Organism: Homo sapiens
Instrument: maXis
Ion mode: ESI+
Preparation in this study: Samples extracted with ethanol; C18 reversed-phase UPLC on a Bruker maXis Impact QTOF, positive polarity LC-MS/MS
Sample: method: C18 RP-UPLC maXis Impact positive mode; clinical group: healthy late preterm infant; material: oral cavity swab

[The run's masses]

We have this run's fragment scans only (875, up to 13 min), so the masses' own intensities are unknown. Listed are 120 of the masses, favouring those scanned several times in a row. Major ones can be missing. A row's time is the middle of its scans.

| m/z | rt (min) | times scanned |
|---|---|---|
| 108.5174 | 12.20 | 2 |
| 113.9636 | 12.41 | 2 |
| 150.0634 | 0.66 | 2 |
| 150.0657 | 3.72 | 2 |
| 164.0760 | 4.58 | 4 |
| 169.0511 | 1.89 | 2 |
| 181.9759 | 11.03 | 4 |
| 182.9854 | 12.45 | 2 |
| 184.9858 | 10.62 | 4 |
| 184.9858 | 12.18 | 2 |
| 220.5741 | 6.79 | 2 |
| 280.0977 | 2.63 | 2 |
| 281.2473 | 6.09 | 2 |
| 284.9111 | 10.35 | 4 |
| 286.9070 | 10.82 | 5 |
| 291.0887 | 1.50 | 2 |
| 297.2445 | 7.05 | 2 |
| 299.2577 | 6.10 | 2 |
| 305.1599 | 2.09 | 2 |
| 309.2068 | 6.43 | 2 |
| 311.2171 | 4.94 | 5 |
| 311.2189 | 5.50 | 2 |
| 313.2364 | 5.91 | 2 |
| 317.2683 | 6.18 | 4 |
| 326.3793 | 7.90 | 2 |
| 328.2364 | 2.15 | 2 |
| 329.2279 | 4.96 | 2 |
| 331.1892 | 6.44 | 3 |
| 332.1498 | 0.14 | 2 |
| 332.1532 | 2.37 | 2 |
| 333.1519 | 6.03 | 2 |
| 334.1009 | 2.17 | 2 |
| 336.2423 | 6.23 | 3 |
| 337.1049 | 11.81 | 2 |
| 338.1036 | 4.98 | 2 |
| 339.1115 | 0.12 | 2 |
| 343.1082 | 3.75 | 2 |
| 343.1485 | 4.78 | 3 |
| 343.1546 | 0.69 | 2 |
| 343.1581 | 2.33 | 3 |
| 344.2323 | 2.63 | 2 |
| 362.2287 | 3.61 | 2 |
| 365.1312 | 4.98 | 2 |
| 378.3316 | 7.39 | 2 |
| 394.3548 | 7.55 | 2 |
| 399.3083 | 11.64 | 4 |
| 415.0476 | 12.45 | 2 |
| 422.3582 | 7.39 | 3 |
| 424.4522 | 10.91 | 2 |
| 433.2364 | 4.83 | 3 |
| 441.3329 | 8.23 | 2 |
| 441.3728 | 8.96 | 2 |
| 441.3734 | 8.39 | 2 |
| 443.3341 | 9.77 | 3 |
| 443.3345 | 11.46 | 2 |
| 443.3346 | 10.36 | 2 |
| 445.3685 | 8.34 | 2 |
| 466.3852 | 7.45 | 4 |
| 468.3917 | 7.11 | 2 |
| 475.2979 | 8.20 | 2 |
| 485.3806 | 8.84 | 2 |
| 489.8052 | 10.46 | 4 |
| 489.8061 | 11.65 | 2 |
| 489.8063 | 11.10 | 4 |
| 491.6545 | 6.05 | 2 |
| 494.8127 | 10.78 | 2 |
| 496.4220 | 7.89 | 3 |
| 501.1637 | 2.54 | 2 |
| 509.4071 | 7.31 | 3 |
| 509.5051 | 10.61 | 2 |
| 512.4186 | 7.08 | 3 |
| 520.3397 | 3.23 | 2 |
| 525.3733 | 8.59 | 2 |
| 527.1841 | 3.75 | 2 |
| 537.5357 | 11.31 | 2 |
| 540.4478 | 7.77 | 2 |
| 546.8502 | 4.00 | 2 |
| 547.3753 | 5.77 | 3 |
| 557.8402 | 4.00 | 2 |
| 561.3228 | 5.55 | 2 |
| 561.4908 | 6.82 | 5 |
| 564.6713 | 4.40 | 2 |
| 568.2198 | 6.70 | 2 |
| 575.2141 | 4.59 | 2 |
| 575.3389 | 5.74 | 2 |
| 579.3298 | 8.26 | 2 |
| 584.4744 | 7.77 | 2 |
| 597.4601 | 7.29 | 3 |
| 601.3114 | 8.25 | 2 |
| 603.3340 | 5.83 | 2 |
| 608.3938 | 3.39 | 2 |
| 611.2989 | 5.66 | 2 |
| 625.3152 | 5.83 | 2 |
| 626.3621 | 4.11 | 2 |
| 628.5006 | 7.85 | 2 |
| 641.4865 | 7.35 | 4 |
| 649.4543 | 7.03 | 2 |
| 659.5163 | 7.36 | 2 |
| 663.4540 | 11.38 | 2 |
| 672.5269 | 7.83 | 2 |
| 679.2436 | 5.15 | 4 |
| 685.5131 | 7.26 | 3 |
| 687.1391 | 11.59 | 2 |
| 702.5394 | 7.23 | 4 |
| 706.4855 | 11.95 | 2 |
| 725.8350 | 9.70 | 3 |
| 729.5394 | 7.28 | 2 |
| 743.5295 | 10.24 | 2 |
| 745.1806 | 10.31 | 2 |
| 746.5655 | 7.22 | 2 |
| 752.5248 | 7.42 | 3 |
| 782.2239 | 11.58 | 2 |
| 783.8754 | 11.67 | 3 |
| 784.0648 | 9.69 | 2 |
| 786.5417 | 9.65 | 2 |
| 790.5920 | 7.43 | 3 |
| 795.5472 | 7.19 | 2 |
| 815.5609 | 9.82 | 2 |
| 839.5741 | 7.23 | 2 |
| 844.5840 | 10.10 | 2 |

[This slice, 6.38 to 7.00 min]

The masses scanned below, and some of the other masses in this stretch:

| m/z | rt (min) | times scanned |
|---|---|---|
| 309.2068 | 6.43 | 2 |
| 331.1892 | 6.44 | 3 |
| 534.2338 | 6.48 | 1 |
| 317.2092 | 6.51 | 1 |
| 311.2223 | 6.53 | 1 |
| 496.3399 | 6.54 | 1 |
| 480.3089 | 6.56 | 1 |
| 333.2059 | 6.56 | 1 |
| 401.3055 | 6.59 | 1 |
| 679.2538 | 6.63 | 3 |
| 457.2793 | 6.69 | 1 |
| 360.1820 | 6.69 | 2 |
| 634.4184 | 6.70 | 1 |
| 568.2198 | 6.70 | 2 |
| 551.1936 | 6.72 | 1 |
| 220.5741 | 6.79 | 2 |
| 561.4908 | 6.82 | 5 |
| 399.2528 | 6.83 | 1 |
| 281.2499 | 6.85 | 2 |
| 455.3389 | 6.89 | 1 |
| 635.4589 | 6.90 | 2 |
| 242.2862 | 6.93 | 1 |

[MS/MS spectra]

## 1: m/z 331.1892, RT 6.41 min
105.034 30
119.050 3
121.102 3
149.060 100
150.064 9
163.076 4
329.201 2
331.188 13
[M+Na]+ of C18H28O4; best candidate, uncertain: 2-(2-heptoxyethoxy)ethyl benzoate, CCCCCCCOCCOCCOC(=O)c1ccccc1. Estimated probability 0.58.
Possible structures for C18H28O4 [M+Na]+ (probability): 58% 2-(2-heptoxyethoxy)ethyl benzoate, CCCCCCCOCCOCCOC(=O)c1ccccc1 | 42% other
Peak formulas, by exact mass: 105.034 C7H5O+ | 149.060 C9H9O2+ | 331.188 C18H28NaO4+ precursor

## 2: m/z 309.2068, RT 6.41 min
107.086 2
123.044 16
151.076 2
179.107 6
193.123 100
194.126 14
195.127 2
Appears at about the same time as scan 1, and the two masses fit one molecule, C18H28O4, as [M+Na]+ there and [M+H]+ here. So this ion is probably C18H29O4+.
Peak formulas, by exact mass: 123.044 C7H7O2+ | 179.107 C11H15O2+ | 193.123 C12H17O2+

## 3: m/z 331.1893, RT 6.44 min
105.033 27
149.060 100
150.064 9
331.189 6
[M+Na]+ of C18H28O4; best candidate, uncertain: 2-(2-heptoxyethoxy)ethyl benzoate, CCCCCCCOCCOCCOC(=O)c1ccccc1. Estimated probability 0.57.
Possible structures for C18H28O4 [M+Na]+ (probability): 57% 2-(2-heptoxyethoxy)ethyl benzoate, CCCCCCCOCCOCCOC(=O)c1ccccc1 | 43% other
Peak formulas, by exact mass: 105.033 C7H5O+ | 149.060 C9H9O2+ | 331.189 C18H28NaO4+ precursor

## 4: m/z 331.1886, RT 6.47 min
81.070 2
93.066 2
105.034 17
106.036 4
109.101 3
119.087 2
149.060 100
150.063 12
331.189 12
[M+Na]+ of C18H28O4; best candidate, uncertain: 2-(2-heptoxyethoxy)ethyl benzoate, CCCCCCCOCCOCCOC(=O)c1ccccc1. Estimated probability 0.56.
Possible structures for C18H28O4 [M+Na]+ (probability): 56% 2-(2-heptoxyethoxy)ethyl benzoate, CCCCCCCOCCOCCOC(=O)c1ccccc1 | 44% other
Peak formulas, by exact mass: 105.034 C7H5O+ | 149.060 C9H9O2+ | 331.189 C18H28NaO4+ precursor

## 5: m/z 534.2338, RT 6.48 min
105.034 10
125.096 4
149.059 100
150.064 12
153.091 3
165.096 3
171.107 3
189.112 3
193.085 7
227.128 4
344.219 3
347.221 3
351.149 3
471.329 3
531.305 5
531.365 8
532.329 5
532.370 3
C27H36NO10+; most likely C27H32O10 as [M+NH4]+. No structure assigned. Estimated probability 0.87. Class: Benzene and substituted derivatives. A better scan would help confirm this.
Possible structures for C27H32O10 [M+NH4]+ (probability): 13% O=C(CCCC(=O)OCCOCCOC(=O)c1ccccc1)OCCOCCOC(=O)c1ccccc1 (in silico) | 3% CC(CC(=O)OCCOCCOC(=O)c1ccccc1)C(=O)OCCOCCOC(=O)c1ccccc1 (in silico) | 84% other
Peak formulas, by exact mass: 105.034 C7H5O+ | 125.096 C8H13O+ | 149.059 C9H9O2+ | 193.085 C11H13O3+ | 227.128 C12H19O4+

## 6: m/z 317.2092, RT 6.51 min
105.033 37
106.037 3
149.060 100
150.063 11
Ion formula probably C18H30NaO3+. Another ion of the same compound would help confirm this. Estimated probability 0.64.
Peak formulas, by exact mass: 105.033 C7H5O+ | 149.060 C9H9O2+

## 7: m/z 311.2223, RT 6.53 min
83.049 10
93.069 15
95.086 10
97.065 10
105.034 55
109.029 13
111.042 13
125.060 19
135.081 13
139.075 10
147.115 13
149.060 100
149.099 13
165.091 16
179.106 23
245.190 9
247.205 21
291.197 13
Ion formula probably C18H31O4+. Estimated probability 0.76.
Peak formulas, by exact mass: 83.049 C5H7O+ | 93.069 C7H9+ | 95.086 C7H11+ | 97.065 C6H9O+ | 105.034 C7H5O+ | 109.029 C6H5O2+ | 125.060 C7H9O2+ | 135.081 C9H11O+ | 139.075 C8H11O2+ | 149.060 C9H9O2+ | 165.091 C10H13O2+ | 179.106 C11H15O2+ | 245.190 C17H25O+ | 247.205 C17H27O+

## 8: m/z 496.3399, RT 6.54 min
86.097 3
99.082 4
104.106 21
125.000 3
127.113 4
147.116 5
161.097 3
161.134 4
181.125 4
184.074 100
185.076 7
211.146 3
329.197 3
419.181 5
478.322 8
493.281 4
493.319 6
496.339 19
Fragments are those of a lysophosphatidylcholine. Mass fits LPC 16:0, C24H50NO7P, as [M+H]+.
Peak formulas, by exact mass: 104.106 C5H14NO+ | 127.113 C8H15O+ | 147.116 C11H15+ | 184.074 C5H15NO4P+ | 496.339 C24H51NO7P+ precursor

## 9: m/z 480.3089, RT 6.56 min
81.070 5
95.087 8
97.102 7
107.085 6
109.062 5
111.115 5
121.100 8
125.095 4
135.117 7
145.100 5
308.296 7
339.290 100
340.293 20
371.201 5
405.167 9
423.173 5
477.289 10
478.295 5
lysophosphatidylethanolamine; LPE 18:1; C23H46NO7P; [M+H]+.
Peak formulas, by exact mass: 81.070 C6H9+ | 95.087 C7H11+ | 97.102 C7H13+ | 107.085 C8H11+ | 121.100 C9H13+ | 125.095 C8H13O+ | 135.117 C10H15+ | 145.100 C11H13+ | 308.296 C20H38NO+ | 339.290 C21H39O3+

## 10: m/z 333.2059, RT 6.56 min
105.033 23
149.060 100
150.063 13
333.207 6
Ion formula probably C18H30NaO4+. Another ion of the same compound would help confirm this. Estimated probability 0.62.
Peak formulas, by exact mass: 105.033 C7H5O+ | 149.060 C9H9O2+

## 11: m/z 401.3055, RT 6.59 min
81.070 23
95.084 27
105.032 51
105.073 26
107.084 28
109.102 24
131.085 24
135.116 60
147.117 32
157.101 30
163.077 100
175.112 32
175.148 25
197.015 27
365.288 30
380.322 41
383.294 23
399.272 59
Ion formula probably C26H41O3+. Estimated probability 0.84. Class: Steroids and steroid derivatives.
Possible structures (probability): 25% Inecalcitol, CC(CC#CC(C)(C)O)C1CCC2C(=CC=C3CC(O)CC(O)C3)CCCC21C as [M+H]+ | 7% CCC1C(O)C2C(CCC3(C)C2CC(O)C3C(C)CCC(=O)O)C2(C)CCC(O)CC12 as [M+H-2H2O]+ | 4% C=C1C(=CC=CC2CCC(C)(C(C)CC#CC(C)(C)O)C2(C)C)CC(O)CC1O as [M+H]+ | 64% other
Peak formulas, by exact mass: 81.070 C6H9+ | 95.084 C7H11+ | 105.032 C7H5O+ | 107.084 C8H11+ | 109.102 C8H13+ | 131.085 C10H11+ | 135.116 C10H15+ | 147.117 C11H15+ | 157.101 C12H13+ | 163.077 C10H11O2+ | 175.112 C12H15O+ | 175.148 C13H19+ | 383.294 C26H39O2+

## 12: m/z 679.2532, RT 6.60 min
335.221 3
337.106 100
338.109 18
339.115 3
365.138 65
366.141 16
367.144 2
Ion formula probably C38H40NaO10+. Another ion of the same compound would help confirm this. Estimated probability 0.69.

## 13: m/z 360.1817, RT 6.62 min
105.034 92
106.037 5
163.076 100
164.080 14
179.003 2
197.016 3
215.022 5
[M+NH4]+ of C20H22O5; best candidate, uncertain: Di(propylene glycol) dibenzoate, CC(COCC(C)OC(=O)c1ccccc1)OC(=O)c1ccccc1. Estimated probability 0.63. Class: Benzene and substituted derivatives.
Possible structures for C20H22O5 [M+NH4]+ (probability): 63% Di(propylene glycol) dibenzoate, CC(COCC(C)OC(=O)c1ccccc1)OC(=O)c1ccccc1 | 14% 2-(2-benzoyloxypropoxy)propyl benzoate, CC(COC(=O)c1ccccc1)OCC(C)OC(=O)c1ccccc1 | 6% 2-(1-benzoyloxypropan-2-yloxy)propyl benzoate, CC(COC(=O)c1ccccc1)OC(C)COC(=O)c1ccccc1 | 4% 3-(3-benzoyloxypropoxy)propyl benzoate, O=C(OCCCOCCCOC(=O)c1ccccc1)c1ccccc1 | 13% other
Peak formulas, by exact mass: 105.034 C7H5O+ | 163.076 C10H11O2+

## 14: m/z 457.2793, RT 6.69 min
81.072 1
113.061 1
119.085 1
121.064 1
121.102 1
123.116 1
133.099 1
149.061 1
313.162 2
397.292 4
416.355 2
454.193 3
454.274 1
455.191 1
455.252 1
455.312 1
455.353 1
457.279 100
Ion formula probably C22H42NaO8+. A better scan would help confirm this.

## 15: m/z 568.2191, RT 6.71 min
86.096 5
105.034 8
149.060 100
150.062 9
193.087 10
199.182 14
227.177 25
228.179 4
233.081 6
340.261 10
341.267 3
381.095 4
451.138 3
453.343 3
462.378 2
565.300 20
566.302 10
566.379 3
C30H34NO10+; most likely C30H30O10 as [M+NH4]+. No structure assigned. Estimated probability 0.89.
Possible structures for C30H30O10 [M+NH4]+ (probability): 15% O=C(OCCOCCOC(=O)c1ccccc1C(=O)OCCOCCOC(=O)c1ccccc1)c1ccccc1 (in silico) | 6% O=C(OCCOCCOC(=O)c1ccc(C(=O)OCCOCCOC(=O)c2ccccc2)cc1)c1ccccc1 (in silico) | 79% other
Peak formulas, by exact mass: 105.034 C7H5O+ | 149.060 C9H9O2+ | 193.087 C11H13O3+ | 233.081 C13H13O4+

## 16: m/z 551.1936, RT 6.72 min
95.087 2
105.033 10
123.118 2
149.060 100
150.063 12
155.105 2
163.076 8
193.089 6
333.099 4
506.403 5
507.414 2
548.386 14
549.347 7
Comes out with scan 15, and together they fit one molecule, C30H30O10, as [M+NH4]+ there and [M+H]+ here. So this ion is probably C30H31O10+.
Possible structures for C30H30O10 [M+H]+ (probability): 19% O=C(OCCOCCOC(=O)c1ccccc1C(=O)OCCOCCOC(=O)c1ccccc1)c1ccccc1 (in silico) | 81% other
Peak formulas, by exact mass: 105.033 C7H5O+ | 149.060 C9H9O2+ | 163.076 C10H11O2+ | 333.099 C17H17O7+

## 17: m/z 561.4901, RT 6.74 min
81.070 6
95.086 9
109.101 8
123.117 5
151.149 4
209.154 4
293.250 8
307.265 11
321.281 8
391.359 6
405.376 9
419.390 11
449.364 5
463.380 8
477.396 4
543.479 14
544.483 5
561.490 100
Ion formula probably C36H65O4+. Estimated probability 0.76.
Peak formulas, by exact mass: 81.070 C6H9+ | 95.086 C7H11+ | 109.101 C8H13+ | 123.117 C9H15+ | 151.149 C11H19+ | 209.154 C13H21O2+ | 293.250 C19H33O2+ | 307.265 C20H35O2+ | 321.281 C21H37O2+ | 391.359 C26H47O2+ | 405.376 C27H49O2+ | 419.390 C28H51O2+ | 449.364 C28H49O4+ | 463.380 C29H51O4+ | 477.396 C30H53O4+ | 543.479 C36H63O3+ | 561.490 C36H65O4+ precursor

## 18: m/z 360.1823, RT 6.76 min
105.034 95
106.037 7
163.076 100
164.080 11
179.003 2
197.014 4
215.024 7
[M+NH4]+ of C20H22O5; best candidate, uncertain: Di(propylene glycol) dibenzoate, CC(COCC(C)OC(=O)c1ccccc1)OC(=O)c1ccccc1. Estimated probability 0.63. Class: Benzene and substituted derivatives.
Possible structures for C20H22O5 [M+NH4]+ (probability): 63% Di(propylene glycol) dibenzoate, CC(COCC(C)OC(=O)c1ccccc1)OC(=O)c1ccccc1 | 14% 2-(2-benzoyloxypropoxy)propyl benzoate, CC(COC(=O)c1ccccc1)OCC(C)OC(=O)c1ccccc1 | 6% 2-(1-benzoyloxypropan-2-yloxy)propyl benzoate, CC(COC(=O)c1ccccc1)OC(C)COC(=O)c1ccccc1 | 4% 3-(3-benzoyloxypropoxy)propyl benzoate, O=C(OCCCOCCCOC(=O)c1ccccc1)c1ccccc1 | 13% other
Peak formulas, by exact mass: 105.034 C7H5O+ | 163.076 C10H11O2+

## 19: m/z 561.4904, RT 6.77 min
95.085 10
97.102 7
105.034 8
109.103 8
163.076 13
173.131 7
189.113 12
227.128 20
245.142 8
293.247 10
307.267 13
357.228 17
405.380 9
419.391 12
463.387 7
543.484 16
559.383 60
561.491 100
Ion formula probably C36H65O4+. A better scan would help confirm this.

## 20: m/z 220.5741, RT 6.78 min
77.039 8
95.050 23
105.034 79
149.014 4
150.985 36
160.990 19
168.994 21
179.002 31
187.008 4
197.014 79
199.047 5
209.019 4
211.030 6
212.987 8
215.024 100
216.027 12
Formula: undetermined. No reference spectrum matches.

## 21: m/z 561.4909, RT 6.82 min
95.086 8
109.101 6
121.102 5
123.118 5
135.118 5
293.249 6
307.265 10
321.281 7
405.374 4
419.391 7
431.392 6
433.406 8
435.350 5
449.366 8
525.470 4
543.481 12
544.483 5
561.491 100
Ion formula probably C36H65O4+. Estimated probability 0.76. Class: Fatty Acyls.
Peak formulas, by exact mass: 95.086 C7H11+ | 109.101 C8H13+ | 121.102 C9H13+ | 123.118 C9H15+ | 135.118 C10H15+ | 293.249 C19H33O2+ | 307.265 C20H35O2+ | 321.281 C21H37O2+ | 405.374 C27H49O2+ | 419.391 C28H51O2+ | 431.392 C29H51O2+ | 433.406 C29H53O2+ | 435.350 C27H47O4+ | 449.366 C28H49O4+ | 525.470 C36H61O2+ | 543.481 C36H63O3+ | 561.491 C36H65O4+ precursor

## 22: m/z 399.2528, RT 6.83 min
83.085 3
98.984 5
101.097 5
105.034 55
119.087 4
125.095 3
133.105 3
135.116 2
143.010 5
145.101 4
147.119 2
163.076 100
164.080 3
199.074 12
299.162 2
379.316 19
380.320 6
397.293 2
[M+H]+ of C18H39O7P; best candidate, uncertain: Tri(butoxyethyl)phosphate, CCCCOCCOP(=O)(OCCOCCCC)OCCOCCCC. A better scan would help confirm this. Estimated probability 0.69.
Possible structures for C18H39O7P [M+H]+ (probability): 74% Tri(butoxyethyl)phosphate, CCCCOCCOP(=O)(OCCOCCCC)OCCOCCCC | 3% tris[1-(2-methylpropoxy)ethyl] phosphate, CC(C)COC(C)OP(=O)(OC(C)OCC(C)C)OC(C)OCC(C)C | 3% tris[2-(2-methylpropoxy)ethyl] phosphate, CC(C)COCCOP(=O)(OCCOCC(C)C)OCCOCC(C)C | 20% other
Peak formulas, by exact mass: 98.984 H4O4P+ | 101.097 C6H13O+ | 105.034 C7H5O+ | 143.010 C2H8O5P+ | 163.076 C10H11O2+

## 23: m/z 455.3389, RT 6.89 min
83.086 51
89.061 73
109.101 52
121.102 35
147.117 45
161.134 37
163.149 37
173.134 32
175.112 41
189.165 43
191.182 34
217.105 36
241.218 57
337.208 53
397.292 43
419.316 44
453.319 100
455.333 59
Mass differences fit 2 H2O to 419.316. By mass alone: 163.149 C12H19+, 147.117 C11H15+, 121.102 C9H13+, 89.061 C4H9O2+, 83.086 C6H11+. Often a marker: 89.061 (polyethylene glycol unit); isomers are possible. Ranked ion formulas (unconfirmed): C26H47O6+, score 0.37. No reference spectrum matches.

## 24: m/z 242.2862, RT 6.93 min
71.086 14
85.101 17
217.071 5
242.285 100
The ion is C16H36N+. Estimated probability 0.92. Class: Organonitrogen compounds.
Peak formulas, by exact mass: 71.086 C5H11+ | 85.101 C6H13+ | 242.285 C16H36N+ precursor

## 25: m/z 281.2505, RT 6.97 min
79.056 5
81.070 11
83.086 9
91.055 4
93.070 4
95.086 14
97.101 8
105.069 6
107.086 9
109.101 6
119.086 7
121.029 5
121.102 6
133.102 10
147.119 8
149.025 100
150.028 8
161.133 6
The ion is C18H33O2+. Some main peaks are unassigned, so the spectrum may be mixed.

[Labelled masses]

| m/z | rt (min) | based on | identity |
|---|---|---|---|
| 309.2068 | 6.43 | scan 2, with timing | probably [M+H]+ of the molecule that gives 331.1892 (tentatively 2-(2-heptoxyethoxy)ethyl benzoate), usually a lab contaminant |
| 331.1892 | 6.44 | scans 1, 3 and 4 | tentatively 2-(2-heptoxyethoxy)ethyl benzoate, C18H28O4 [M+Na]+, usually a lab contaminant |
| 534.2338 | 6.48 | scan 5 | probably C27H32O10 [M+NH4]+ |
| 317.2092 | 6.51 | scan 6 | tentatively C18H30NaO3+ |
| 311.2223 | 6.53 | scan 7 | tentatively C18H31O4+ |
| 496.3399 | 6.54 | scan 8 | LPC 16:0, C24H50NO7P [M+H]+ |
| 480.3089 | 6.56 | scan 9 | LPE 18:1, C23H46NO7P [M+H]+ |
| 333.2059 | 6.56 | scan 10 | tentatively C18H30NaO4+ |
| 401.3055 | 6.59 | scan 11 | tentatively C26H41O3+ |
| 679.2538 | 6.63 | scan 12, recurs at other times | tentatively C38H40NaO10+ (perhaps background, or a peak's tail) |
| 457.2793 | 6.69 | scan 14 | tentatively C22H42NaO8+ |
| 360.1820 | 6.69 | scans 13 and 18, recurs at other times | tentatively Di(propylene glycol) dibenzoate, C20H22O5 [M+NH4]+, usually a lab contaminant (perhaps background, or a peak's tail) |
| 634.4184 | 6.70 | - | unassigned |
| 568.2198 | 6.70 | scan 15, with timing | probably [M+NH4]+ of the molecule that gives 551.1936 (C30H30O10) |
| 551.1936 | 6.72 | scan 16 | probably C30H30O10 [M+H]+ |
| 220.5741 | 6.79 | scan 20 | unassigned |
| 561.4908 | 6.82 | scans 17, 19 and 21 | tentatively C36H65O4+ |
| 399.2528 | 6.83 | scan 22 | tentatively Tri(butoxyethyl)phosphate, C18H39O7P [M+H]+, usually a lab contaminant |
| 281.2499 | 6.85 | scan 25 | probably C18H33O2+ (the spectrum may be mixed) |
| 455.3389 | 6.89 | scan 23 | unassigned |
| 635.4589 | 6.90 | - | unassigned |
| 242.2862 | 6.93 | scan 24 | C16H36N+ |

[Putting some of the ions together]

- At 6.44 min, 2 masses probably come from one molecule, tentatively 2-(2-heptoxyethoxy)ethyl benzoate (C18H28O4), usually a lab contaminant: 331.1892 [M+Na]+ and 309.2068 [M+H]+.
- At 6.72 min, 2 masses probably come from one molecule, C30H30O10: 551.1936 [M+H]+ and 568.2198 [M+NH4]+.